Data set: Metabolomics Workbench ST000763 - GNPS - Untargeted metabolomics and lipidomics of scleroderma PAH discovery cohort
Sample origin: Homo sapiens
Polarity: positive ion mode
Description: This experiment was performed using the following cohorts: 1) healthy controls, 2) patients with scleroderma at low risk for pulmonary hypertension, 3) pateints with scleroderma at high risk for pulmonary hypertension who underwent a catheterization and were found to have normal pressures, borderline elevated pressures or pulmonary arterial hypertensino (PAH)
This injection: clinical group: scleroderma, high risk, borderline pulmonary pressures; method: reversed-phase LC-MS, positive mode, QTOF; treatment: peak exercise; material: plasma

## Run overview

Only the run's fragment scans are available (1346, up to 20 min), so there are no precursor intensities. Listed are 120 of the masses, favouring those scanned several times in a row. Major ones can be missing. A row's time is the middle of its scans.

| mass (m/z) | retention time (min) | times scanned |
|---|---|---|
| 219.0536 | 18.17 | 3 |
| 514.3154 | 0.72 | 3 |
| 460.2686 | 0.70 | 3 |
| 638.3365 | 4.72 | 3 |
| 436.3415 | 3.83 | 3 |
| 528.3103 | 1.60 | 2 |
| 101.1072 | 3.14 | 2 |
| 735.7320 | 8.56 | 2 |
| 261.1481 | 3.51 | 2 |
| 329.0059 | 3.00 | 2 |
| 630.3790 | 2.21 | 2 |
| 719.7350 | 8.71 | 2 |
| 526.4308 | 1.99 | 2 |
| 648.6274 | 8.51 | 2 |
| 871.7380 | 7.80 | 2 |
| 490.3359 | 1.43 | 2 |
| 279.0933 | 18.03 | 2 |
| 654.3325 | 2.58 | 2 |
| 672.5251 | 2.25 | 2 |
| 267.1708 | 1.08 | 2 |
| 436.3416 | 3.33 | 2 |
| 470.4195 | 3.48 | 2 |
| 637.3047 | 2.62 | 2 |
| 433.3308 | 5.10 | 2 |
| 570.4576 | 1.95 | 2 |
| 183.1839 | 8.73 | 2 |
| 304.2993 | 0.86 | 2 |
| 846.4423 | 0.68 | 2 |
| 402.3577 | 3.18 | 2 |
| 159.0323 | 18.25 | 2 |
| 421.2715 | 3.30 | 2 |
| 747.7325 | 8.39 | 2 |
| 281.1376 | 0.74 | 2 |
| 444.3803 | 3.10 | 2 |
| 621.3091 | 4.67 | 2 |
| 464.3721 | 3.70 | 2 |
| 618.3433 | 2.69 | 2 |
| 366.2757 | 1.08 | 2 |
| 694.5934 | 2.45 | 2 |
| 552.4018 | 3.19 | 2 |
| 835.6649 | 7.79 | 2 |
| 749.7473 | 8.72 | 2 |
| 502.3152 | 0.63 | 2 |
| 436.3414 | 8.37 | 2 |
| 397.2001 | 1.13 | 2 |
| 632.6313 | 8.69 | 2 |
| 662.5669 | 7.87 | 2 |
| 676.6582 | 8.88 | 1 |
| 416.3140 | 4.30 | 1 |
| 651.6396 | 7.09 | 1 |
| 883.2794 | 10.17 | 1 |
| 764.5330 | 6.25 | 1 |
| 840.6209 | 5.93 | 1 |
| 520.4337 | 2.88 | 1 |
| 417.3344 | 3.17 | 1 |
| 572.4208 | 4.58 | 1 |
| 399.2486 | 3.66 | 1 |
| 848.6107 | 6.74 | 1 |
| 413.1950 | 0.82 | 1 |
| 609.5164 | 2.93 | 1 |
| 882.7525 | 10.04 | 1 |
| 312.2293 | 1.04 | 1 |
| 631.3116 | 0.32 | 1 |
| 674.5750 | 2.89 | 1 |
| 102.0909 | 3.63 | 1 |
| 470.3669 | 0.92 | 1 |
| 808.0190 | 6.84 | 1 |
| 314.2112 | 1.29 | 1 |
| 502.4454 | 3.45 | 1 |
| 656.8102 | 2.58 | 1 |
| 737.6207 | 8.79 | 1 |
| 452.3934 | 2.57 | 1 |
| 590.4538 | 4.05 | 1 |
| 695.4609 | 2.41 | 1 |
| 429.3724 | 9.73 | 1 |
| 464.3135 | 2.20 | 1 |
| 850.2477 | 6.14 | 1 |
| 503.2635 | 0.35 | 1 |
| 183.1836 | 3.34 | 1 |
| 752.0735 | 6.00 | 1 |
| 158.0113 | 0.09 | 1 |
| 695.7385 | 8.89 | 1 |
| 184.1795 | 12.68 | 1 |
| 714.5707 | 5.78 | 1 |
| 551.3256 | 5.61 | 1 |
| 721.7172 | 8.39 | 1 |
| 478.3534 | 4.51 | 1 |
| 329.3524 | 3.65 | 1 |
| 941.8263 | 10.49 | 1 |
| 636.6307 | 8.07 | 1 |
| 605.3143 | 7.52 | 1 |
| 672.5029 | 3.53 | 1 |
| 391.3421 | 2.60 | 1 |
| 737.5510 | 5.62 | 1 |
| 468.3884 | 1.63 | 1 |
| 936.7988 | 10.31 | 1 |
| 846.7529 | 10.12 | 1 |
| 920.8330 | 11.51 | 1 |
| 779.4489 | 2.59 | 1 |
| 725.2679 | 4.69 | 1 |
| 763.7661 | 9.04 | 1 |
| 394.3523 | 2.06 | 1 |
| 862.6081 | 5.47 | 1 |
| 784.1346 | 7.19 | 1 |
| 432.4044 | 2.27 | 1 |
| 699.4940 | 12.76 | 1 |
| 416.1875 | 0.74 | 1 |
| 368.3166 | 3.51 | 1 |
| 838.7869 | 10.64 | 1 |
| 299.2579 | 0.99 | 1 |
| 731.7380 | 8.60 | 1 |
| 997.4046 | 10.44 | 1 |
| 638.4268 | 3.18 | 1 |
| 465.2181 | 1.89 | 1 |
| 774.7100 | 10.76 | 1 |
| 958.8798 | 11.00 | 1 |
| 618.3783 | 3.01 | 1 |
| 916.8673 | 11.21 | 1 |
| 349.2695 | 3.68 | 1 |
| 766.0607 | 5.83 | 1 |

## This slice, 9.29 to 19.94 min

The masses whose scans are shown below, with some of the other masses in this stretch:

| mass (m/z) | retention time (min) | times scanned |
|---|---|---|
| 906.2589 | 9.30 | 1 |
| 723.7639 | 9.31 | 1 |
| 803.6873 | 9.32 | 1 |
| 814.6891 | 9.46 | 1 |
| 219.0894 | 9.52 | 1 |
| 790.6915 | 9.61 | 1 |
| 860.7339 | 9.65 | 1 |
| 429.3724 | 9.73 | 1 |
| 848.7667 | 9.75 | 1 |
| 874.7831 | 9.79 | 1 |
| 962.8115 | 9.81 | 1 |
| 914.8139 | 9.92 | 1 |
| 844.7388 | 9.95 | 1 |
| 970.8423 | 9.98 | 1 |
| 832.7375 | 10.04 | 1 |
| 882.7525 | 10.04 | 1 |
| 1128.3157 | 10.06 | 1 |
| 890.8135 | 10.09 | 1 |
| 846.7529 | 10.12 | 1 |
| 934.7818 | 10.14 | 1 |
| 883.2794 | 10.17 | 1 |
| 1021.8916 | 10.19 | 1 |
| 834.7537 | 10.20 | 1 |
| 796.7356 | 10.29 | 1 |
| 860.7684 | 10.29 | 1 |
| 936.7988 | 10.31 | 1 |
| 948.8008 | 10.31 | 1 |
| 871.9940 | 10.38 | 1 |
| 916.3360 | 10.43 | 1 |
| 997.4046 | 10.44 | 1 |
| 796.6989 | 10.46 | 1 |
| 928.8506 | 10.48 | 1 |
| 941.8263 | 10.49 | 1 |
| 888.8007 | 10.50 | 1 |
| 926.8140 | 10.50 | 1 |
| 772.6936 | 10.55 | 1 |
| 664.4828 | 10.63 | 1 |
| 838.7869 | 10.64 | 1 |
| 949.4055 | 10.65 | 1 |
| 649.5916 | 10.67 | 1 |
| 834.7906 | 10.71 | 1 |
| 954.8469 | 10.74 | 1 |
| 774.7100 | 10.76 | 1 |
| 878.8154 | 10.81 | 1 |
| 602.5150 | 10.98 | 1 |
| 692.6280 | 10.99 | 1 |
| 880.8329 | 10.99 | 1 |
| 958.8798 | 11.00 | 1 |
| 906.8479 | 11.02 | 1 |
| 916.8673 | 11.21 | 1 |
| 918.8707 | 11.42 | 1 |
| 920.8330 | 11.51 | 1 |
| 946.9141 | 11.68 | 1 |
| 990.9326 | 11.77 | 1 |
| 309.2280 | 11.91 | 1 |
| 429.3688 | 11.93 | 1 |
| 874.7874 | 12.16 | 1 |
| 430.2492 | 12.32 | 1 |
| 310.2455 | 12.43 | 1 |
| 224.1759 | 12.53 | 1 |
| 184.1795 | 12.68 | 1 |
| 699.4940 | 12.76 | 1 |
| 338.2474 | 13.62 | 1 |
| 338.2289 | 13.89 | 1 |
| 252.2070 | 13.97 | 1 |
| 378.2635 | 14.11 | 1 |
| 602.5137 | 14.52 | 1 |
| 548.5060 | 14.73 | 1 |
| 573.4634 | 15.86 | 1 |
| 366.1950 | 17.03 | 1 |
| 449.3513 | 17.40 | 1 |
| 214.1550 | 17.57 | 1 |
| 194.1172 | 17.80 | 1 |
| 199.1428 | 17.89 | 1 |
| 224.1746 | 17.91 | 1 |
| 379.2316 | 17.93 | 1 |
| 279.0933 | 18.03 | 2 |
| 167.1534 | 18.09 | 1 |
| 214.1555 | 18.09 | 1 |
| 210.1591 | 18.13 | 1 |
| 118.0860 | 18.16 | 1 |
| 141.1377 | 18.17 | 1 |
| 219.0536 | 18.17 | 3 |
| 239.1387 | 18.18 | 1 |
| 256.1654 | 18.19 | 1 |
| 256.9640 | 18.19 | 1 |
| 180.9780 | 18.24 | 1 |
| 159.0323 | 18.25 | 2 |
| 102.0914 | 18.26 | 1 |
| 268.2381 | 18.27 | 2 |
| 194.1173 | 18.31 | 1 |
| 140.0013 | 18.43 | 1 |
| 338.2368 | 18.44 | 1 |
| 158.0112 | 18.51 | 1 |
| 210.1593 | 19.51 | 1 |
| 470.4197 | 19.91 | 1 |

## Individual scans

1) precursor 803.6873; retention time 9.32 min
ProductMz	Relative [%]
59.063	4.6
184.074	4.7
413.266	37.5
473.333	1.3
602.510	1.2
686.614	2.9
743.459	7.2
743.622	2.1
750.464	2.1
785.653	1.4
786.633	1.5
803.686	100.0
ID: Best ion formula, uncertain: C49H91N2O6+. This ion alone may not settle the call. Estimated probability 0.51.
Peak assignments:
413.266 C21H37N2O6+
743.622 C47H83O6+ (C2H8N2 lost)
803.686 C49H91N2O6+ (precursor)

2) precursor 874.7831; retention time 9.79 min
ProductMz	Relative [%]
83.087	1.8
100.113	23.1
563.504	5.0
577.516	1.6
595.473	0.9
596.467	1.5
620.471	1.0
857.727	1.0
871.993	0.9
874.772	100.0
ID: Ion formula C55H104NO6+; adduct and structure open. Estimated probability 0.98. Likely class: Glycerolipids.
Peak assignments:
563.504 C36H67O4+

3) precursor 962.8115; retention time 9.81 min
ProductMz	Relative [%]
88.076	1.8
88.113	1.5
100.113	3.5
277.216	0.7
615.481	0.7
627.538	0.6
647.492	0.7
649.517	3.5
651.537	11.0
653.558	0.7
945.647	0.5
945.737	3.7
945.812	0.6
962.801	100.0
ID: Precursor ion composition C62H108NO6+; no structure assigned.
Peak assignments:
88.076 C4H10NO+
88.113 C5H14N+
277.216 C18H29O2+
649.517 C43H69O4+
651.537 C43H71O4+

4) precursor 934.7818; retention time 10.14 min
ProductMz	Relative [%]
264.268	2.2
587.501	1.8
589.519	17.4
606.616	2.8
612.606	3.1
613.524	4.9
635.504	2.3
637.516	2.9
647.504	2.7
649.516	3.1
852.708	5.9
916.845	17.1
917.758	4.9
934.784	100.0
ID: Ion formula C60H104NO6+; adduct and structure open. Estimated probability 0.99. Likely class: Glycerolipids.
Peak assignments:
264.268 C18H34N+
587.501 C38H67O4+
589.519 C38H69O4+
606.616 C40H80NO2+
612.606 C42H78NO+
613.524 C43H67NO+•
635.504 C42H67O4+
637.516 C42H69O4+
647.504 C43H67O4+
649.516 C43H69O4+
852.708 C54H94NO6+ (C6H10 lost)
917.758 C60H101O6+ (NH3 lost)
934.784 C60H104NO6+ (precursor)

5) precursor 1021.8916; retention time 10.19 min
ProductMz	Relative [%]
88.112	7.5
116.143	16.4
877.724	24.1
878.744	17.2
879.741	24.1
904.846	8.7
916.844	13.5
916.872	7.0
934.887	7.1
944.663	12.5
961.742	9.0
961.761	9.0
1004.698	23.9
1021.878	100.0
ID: Small ions: 116.143 C7H18N+, 88.112 C5H14N+.

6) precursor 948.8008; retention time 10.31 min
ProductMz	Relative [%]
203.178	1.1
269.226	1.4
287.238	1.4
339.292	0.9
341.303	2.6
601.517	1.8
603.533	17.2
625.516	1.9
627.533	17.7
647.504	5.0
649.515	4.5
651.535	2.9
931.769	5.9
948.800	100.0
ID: Ion formula C61H106NO6+; adduct and structure open. Estimated probability 1.00. Likely class: Glycerolipids.
Peak assignments:
269.226 C20H29+
287.238 C20H31O+
601.517 C39H69O4+
603.533 C39H71O4+
625.516 C41H69O4+
627.533 C41H71O4+
647.504 C43H67O4+
651.535 C43H71O4+
948.800 C61H106NO6+ (precursor)

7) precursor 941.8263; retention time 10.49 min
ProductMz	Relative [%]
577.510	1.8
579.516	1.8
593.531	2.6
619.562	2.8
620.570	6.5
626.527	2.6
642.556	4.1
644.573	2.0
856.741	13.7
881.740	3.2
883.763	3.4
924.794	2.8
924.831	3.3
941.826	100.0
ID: Ion formula C59H109N2O6+; adduct and structure open. This ion alone may not settle the call. Estimated probability 0.90.
Peak assignments:
577.510 C36H67NO4+•
579.516 C40H67O2+
593.531 C41H69O2+
619.562 C35H75N2O6+
856.741 C54H98NO6+ (C5H11N lost)
883.763 C56H101NO6+•
924.831 C59H108N2O5+•
941.826 C59H109N2O6+ (precursor)

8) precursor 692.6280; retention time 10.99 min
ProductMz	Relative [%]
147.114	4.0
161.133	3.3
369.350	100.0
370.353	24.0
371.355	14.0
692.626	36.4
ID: Tentatively the lipid CE 20:3 (C47H78O2, [M+NH4]+). Estimated probability 0.62.
Peak assignments:
369.350 C27H45+

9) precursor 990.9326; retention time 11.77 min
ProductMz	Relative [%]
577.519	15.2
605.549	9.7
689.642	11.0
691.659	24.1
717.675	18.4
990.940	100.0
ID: Best ion formula, uncertain: C63H124NO6+.
Peak assignments:
577.519 C37H69O4+
605.549 C39H73O4+
689.642 C45H85O4+
691.659 C45H87O4+
717.675 C47H89O4+
990.940 C63H124NO6+ (precursor)

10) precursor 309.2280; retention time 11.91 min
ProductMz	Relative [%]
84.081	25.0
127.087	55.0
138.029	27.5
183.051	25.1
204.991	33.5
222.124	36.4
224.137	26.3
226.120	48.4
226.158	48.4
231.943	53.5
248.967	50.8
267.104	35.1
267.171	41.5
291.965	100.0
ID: Small ions: 138.029 C5H4N3O2+, 127.087 C6H11N2O+, 84.081 C5H10N+. Often a marker: 84.081 (lysine or pipecolate immonium); isomers are possible.

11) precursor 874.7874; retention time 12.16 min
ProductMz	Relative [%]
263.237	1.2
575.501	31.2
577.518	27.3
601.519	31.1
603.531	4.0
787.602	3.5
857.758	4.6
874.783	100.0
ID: Lipid: TG 52:3 (C55H100O6, [M+NH4]+). Only the total of carbons and double bonds is known.
Peak assignments:
575.501 C37H67O4+
577.518 C37H69O4+
601.519 C39H69O4+
857.758 C55H101O6+ (NH3 lost)
874.783 C55H104NO6+ (precursor)

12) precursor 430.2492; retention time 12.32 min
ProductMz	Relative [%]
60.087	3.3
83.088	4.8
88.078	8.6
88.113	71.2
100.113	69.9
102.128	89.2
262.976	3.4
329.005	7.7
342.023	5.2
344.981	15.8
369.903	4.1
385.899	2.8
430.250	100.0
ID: Candidate ion formulas, none certain: C27H32N3O2+ 0.13; C25H37NO3P+ 0.10. Small ions: 102.128 C6H16N+, 100.113 C6H14N+, 88.113 C5H14N+.

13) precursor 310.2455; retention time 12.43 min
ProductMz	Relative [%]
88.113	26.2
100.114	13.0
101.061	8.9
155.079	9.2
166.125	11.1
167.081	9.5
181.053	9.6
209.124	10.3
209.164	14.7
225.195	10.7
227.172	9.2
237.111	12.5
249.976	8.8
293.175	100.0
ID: Small ions: 101.061 C5H9O2+.

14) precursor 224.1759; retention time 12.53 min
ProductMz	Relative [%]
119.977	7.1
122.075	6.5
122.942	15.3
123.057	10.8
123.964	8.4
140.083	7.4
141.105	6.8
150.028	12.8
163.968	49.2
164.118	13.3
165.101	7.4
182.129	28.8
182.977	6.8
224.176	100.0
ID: Losses from the precursor: C3H6 to 182.129. Small ions: 164.118 C9H14N3+.

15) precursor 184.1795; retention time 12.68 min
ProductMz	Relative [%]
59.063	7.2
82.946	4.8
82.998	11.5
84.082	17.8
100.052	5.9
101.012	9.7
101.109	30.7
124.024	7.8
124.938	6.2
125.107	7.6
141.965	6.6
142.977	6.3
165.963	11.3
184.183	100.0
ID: Losses from the precursor: C3H9N to 125.107. Small ions: 125.107 C7H13N2+.

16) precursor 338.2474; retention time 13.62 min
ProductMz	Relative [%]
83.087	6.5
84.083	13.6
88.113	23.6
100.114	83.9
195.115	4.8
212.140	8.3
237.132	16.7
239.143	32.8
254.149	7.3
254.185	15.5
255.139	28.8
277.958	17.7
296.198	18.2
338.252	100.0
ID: Small ions: 88.113 C5H14N+.

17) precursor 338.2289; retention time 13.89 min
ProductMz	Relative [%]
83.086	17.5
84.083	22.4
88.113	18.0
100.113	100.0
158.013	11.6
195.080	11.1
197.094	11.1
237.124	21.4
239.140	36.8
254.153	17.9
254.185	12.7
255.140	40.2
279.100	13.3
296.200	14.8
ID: Small ions: 100.113 C6H14N+, 83.086 C6H11+.

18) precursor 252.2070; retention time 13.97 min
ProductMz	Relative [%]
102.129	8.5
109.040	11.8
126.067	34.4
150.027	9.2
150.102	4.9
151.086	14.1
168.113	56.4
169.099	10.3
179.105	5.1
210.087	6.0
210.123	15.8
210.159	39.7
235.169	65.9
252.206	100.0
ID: Candidate ion formulas, none certain: C14H26N3O+ 0.23. Small ions: 168.113 C8H14N3O+, 109.040 C5H5N2O+.

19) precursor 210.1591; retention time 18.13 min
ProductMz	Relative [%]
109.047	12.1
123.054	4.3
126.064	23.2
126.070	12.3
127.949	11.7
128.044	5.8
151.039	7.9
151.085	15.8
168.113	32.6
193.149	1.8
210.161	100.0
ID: Best ion formula, uncertain: C11H20N3O+. This spectrum alone may not be enough to confirm it.

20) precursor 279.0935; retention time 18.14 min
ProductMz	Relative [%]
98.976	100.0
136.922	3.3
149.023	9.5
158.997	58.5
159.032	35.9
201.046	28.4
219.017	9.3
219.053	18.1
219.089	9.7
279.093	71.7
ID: Ion formula C18H16OP+; adduct and structure open. Some main peaks are unassigned, so the spectrum may be mixed.

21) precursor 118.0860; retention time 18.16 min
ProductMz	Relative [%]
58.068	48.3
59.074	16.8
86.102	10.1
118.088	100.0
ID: Ion formula C5H12NO2+; adduct and structure open.

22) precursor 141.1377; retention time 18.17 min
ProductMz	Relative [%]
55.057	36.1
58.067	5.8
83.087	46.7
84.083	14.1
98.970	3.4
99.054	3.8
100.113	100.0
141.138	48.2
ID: Best ion formula, uncertain: C8H17N2+. This spectrum alone may not be enough to confirm it.

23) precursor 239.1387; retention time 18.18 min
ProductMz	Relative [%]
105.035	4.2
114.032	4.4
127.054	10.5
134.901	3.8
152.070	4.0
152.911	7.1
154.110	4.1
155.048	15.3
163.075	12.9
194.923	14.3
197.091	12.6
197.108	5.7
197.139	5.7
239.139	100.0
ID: Best ion formula, uncertain: C12H19N2O3+. This ion alone may not settle the call.

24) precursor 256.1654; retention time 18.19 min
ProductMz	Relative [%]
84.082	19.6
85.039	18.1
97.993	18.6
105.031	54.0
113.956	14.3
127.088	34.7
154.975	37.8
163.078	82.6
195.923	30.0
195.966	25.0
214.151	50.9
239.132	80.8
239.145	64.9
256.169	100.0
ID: Small ions: 85.039 C3H5N2O+.

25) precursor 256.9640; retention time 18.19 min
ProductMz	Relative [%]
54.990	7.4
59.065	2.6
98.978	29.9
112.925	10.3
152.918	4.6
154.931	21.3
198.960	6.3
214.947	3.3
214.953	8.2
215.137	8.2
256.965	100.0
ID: Reads as inorganic or metal-containing ion. Estimated probability 0.80.

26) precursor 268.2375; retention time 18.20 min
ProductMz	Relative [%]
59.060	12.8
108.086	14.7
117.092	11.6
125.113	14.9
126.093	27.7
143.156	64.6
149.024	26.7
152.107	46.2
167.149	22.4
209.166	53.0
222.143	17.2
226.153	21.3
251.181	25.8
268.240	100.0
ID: Small ions: 59.060 C2H7N2+.

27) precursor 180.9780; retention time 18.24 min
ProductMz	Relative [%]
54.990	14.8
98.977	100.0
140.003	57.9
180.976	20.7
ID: Reads as inorganic or metal-containing ion. Estimated probability 0.80.

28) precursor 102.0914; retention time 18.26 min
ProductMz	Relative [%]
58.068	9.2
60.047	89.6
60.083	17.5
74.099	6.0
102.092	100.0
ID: Best ion formula, uncertain: C5H12NO+.

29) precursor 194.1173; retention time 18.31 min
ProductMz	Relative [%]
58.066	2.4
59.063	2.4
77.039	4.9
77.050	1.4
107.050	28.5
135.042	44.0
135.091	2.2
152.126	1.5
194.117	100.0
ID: Ion formula C11H16NO2+; adduct and structure open. This scan alone may not settle the call.

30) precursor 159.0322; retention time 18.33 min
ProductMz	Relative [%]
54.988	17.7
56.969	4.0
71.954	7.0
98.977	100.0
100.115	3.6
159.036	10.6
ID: Reads as inorganic or metal-containing ion. Estimated probability 0.80.

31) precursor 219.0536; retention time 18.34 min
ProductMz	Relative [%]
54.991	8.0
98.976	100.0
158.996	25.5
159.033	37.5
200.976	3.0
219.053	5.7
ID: Reads as metal adduct ion. Estimated probability 0.60.

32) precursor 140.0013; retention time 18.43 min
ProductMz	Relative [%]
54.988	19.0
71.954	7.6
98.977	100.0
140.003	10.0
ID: Reads as inorganic or metal-containing ion. Estimated probability 0.80.

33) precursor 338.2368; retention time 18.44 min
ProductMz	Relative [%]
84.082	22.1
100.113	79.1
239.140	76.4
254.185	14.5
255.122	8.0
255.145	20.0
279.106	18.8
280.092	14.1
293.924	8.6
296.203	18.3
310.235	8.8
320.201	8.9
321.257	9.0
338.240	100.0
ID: Small ions: 84.082 C5H10N+. Often a marker: 84.082 (lysine or pipecolate immonium); isomers are possible.

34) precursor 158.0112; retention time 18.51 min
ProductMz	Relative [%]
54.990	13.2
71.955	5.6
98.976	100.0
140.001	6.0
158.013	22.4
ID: Reads as inorganic or metal-containing ion. Estimated probability 0.80.

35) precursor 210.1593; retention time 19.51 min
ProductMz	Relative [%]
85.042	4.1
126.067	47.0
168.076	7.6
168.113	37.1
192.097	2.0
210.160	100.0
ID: Best ion formula, uncertain: C11H20N3O+. Estimated probability 0.62.
Peak assignments:
126.067 C5H8N3O+ (C6H12 lost)
168.113 C8H14N3O+ (C3H6 lost)
210.160 C11H20N3O+ (precursor)

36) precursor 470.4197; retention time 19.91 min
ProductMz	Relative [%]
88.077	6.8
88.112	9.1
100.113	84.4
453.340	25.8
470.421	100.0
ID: Best ion formula, uncertain: C28H56NO4+.

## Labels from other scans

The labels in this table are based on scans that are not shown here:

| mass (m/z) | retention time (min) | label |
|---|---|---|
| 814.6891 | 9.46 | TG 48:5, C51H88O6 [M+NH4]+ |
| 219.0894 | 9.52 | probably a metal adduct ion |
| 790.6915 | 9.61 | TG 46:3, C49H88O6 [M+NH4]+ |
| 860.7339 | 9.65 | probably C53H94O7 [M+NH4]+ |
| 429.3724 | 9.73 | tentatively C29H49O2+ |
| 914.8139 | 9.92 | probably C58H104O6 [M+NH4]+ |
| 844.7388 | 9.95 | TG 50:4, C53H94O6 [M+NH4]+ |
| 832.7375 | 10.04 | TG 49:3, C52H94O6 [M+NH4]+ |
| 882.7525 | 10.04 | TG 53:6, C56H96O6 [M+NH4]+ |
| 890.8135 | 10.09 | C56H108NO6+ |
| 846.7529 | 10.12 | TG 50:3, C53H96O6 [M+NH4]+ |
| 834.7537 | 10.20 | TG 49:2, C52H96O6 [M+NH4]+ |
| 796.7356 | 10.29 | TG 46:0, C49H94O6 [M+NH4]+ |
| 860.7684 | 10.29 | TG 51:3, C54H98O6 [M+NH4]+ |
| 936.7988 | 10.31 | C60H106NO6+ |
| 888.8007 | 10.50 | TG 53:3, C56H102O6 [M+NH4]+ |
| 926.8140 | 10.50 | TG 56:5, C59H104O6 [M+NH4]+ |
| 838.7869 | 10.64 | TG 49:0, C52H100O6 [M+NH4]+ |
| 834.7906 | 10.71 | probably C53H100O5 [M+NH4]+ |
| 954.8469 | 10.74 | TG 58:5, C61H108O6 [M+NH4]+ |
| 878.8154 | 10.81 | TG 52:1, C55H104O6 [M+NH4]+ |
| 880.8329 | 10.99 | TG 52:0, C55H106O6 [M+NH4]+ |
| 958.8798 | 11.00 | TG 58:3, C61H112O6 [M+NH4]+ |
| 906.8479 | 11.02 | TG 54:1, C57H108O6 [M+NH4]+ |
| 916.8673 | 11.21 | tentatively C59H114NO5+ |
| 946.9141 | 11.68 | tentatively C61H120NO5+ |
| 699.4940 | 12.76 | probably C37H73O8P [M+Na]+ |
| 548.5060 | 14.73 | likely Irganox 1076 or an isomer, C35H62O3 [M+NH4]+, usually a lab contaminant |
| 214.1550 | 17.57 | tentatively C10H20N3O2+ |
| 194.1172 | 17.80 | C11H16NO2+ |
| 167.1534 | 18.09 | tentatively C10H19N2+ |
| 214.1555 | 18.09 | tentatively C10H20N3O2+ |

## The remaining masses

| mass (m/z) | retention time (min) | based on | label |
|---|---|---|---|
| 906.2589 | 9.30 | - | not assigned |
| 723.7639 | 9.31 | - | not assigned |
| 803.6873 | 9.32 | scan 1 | tentatively C49H91N2O6+ |
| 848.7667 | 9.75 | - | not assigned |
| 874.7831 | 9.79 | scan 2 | C55H104NO6+ |
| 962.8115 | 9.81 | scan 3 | C62H108NO6+ |
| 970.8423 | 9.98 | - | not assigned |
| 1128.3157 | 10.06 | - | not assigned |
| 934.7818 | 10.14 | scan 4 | C60H104NO6+ |
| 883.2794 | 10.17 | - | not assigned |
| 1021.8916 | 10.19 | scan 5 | not assigned |
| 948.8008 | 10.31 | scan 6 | C61H106NO6+ |
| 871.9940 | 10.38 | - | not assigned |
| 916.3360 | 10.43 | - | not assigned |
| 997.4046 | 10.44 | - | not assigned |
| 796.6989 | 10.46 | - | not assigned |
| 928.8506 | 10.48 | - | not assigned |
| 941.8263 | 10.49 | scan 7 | probably C59H109N2O6+ |
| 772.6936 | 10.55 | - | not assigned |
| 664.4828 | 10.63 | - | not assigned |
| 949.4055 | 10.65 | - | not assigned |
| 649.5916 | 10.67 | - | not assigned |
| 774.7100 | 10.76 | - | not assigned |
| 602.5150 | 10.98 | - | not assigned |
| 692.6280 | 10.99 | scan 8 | tentatively CE 20:3, C47H78O2 [M+NH4]+ |
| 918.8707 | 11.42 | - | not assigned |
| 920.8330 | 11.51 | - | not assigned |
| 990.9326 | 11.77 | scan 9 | tentatively C63H124NO6+ |
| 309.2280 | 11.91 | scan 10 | not assigned |
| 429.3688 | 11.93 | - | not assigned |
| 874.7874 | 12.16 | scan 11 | TG 52:3, C55H100O6 [M+NH4]+ |
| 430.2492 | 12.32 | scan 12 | not assigned |
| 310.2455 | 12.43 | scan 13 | not assigned |
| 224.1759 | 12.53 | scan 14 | not assigned |
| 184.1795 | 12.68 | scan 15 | not assigned |
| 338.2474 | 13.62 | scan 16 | not assigned |
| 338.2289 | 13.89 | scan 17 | not assigned |
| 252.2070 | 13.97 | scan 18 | not assigned |
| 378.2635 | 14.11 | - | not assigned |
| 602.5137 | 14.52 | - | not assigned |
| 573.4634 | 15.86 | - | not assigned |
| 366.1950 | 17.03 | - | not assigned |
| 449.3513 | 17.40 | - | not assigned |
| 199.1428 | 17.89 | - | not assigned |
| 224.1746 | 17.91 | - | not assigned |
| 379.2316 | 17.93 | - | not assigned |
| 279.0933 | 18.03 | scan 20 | probably C18H16OP+ (the spectrum may be mixed) |
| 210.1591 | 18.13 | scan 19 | tentatively C11H20N3O+ |
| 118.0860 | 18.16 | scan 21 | probably C5H12NO2+ |
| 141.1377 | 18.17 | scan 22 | tentatively C8H17N2+ |
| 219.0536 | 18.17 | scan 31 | probably a metal adduct ion |
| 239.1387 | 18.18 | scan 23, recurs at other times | tentatively C12H19N2O3+ (perhaps background, or a peak's tail) |
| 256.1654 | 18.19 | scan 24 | not assigned |
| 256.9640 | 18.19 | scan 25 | probably an inorganic or metal-containing ion |
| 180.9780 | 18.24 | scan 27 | probably an inorganic or metal-containing ion |
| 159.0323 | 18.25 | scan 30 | probably an inorganic or metal-containing ion |
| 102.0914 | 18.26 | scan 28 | tentatively C5H12NO+ |
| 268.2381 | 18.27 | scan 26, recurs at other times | not assigned (perhaps background, or a peak's tail) |
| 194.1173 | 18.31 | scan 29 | probably C11H16NO2+ |
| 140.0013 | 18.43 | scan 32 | probably an inorganic or metal-containing ion |
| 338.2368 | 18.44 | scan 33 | not assigned |
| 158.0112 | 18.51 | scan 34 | probably an inorganic or metal-containing ion |
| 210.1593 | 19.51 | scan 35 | tentatively C11H20N3O+ |
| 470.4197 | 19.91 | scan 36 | tentatively C28H56NO4+ |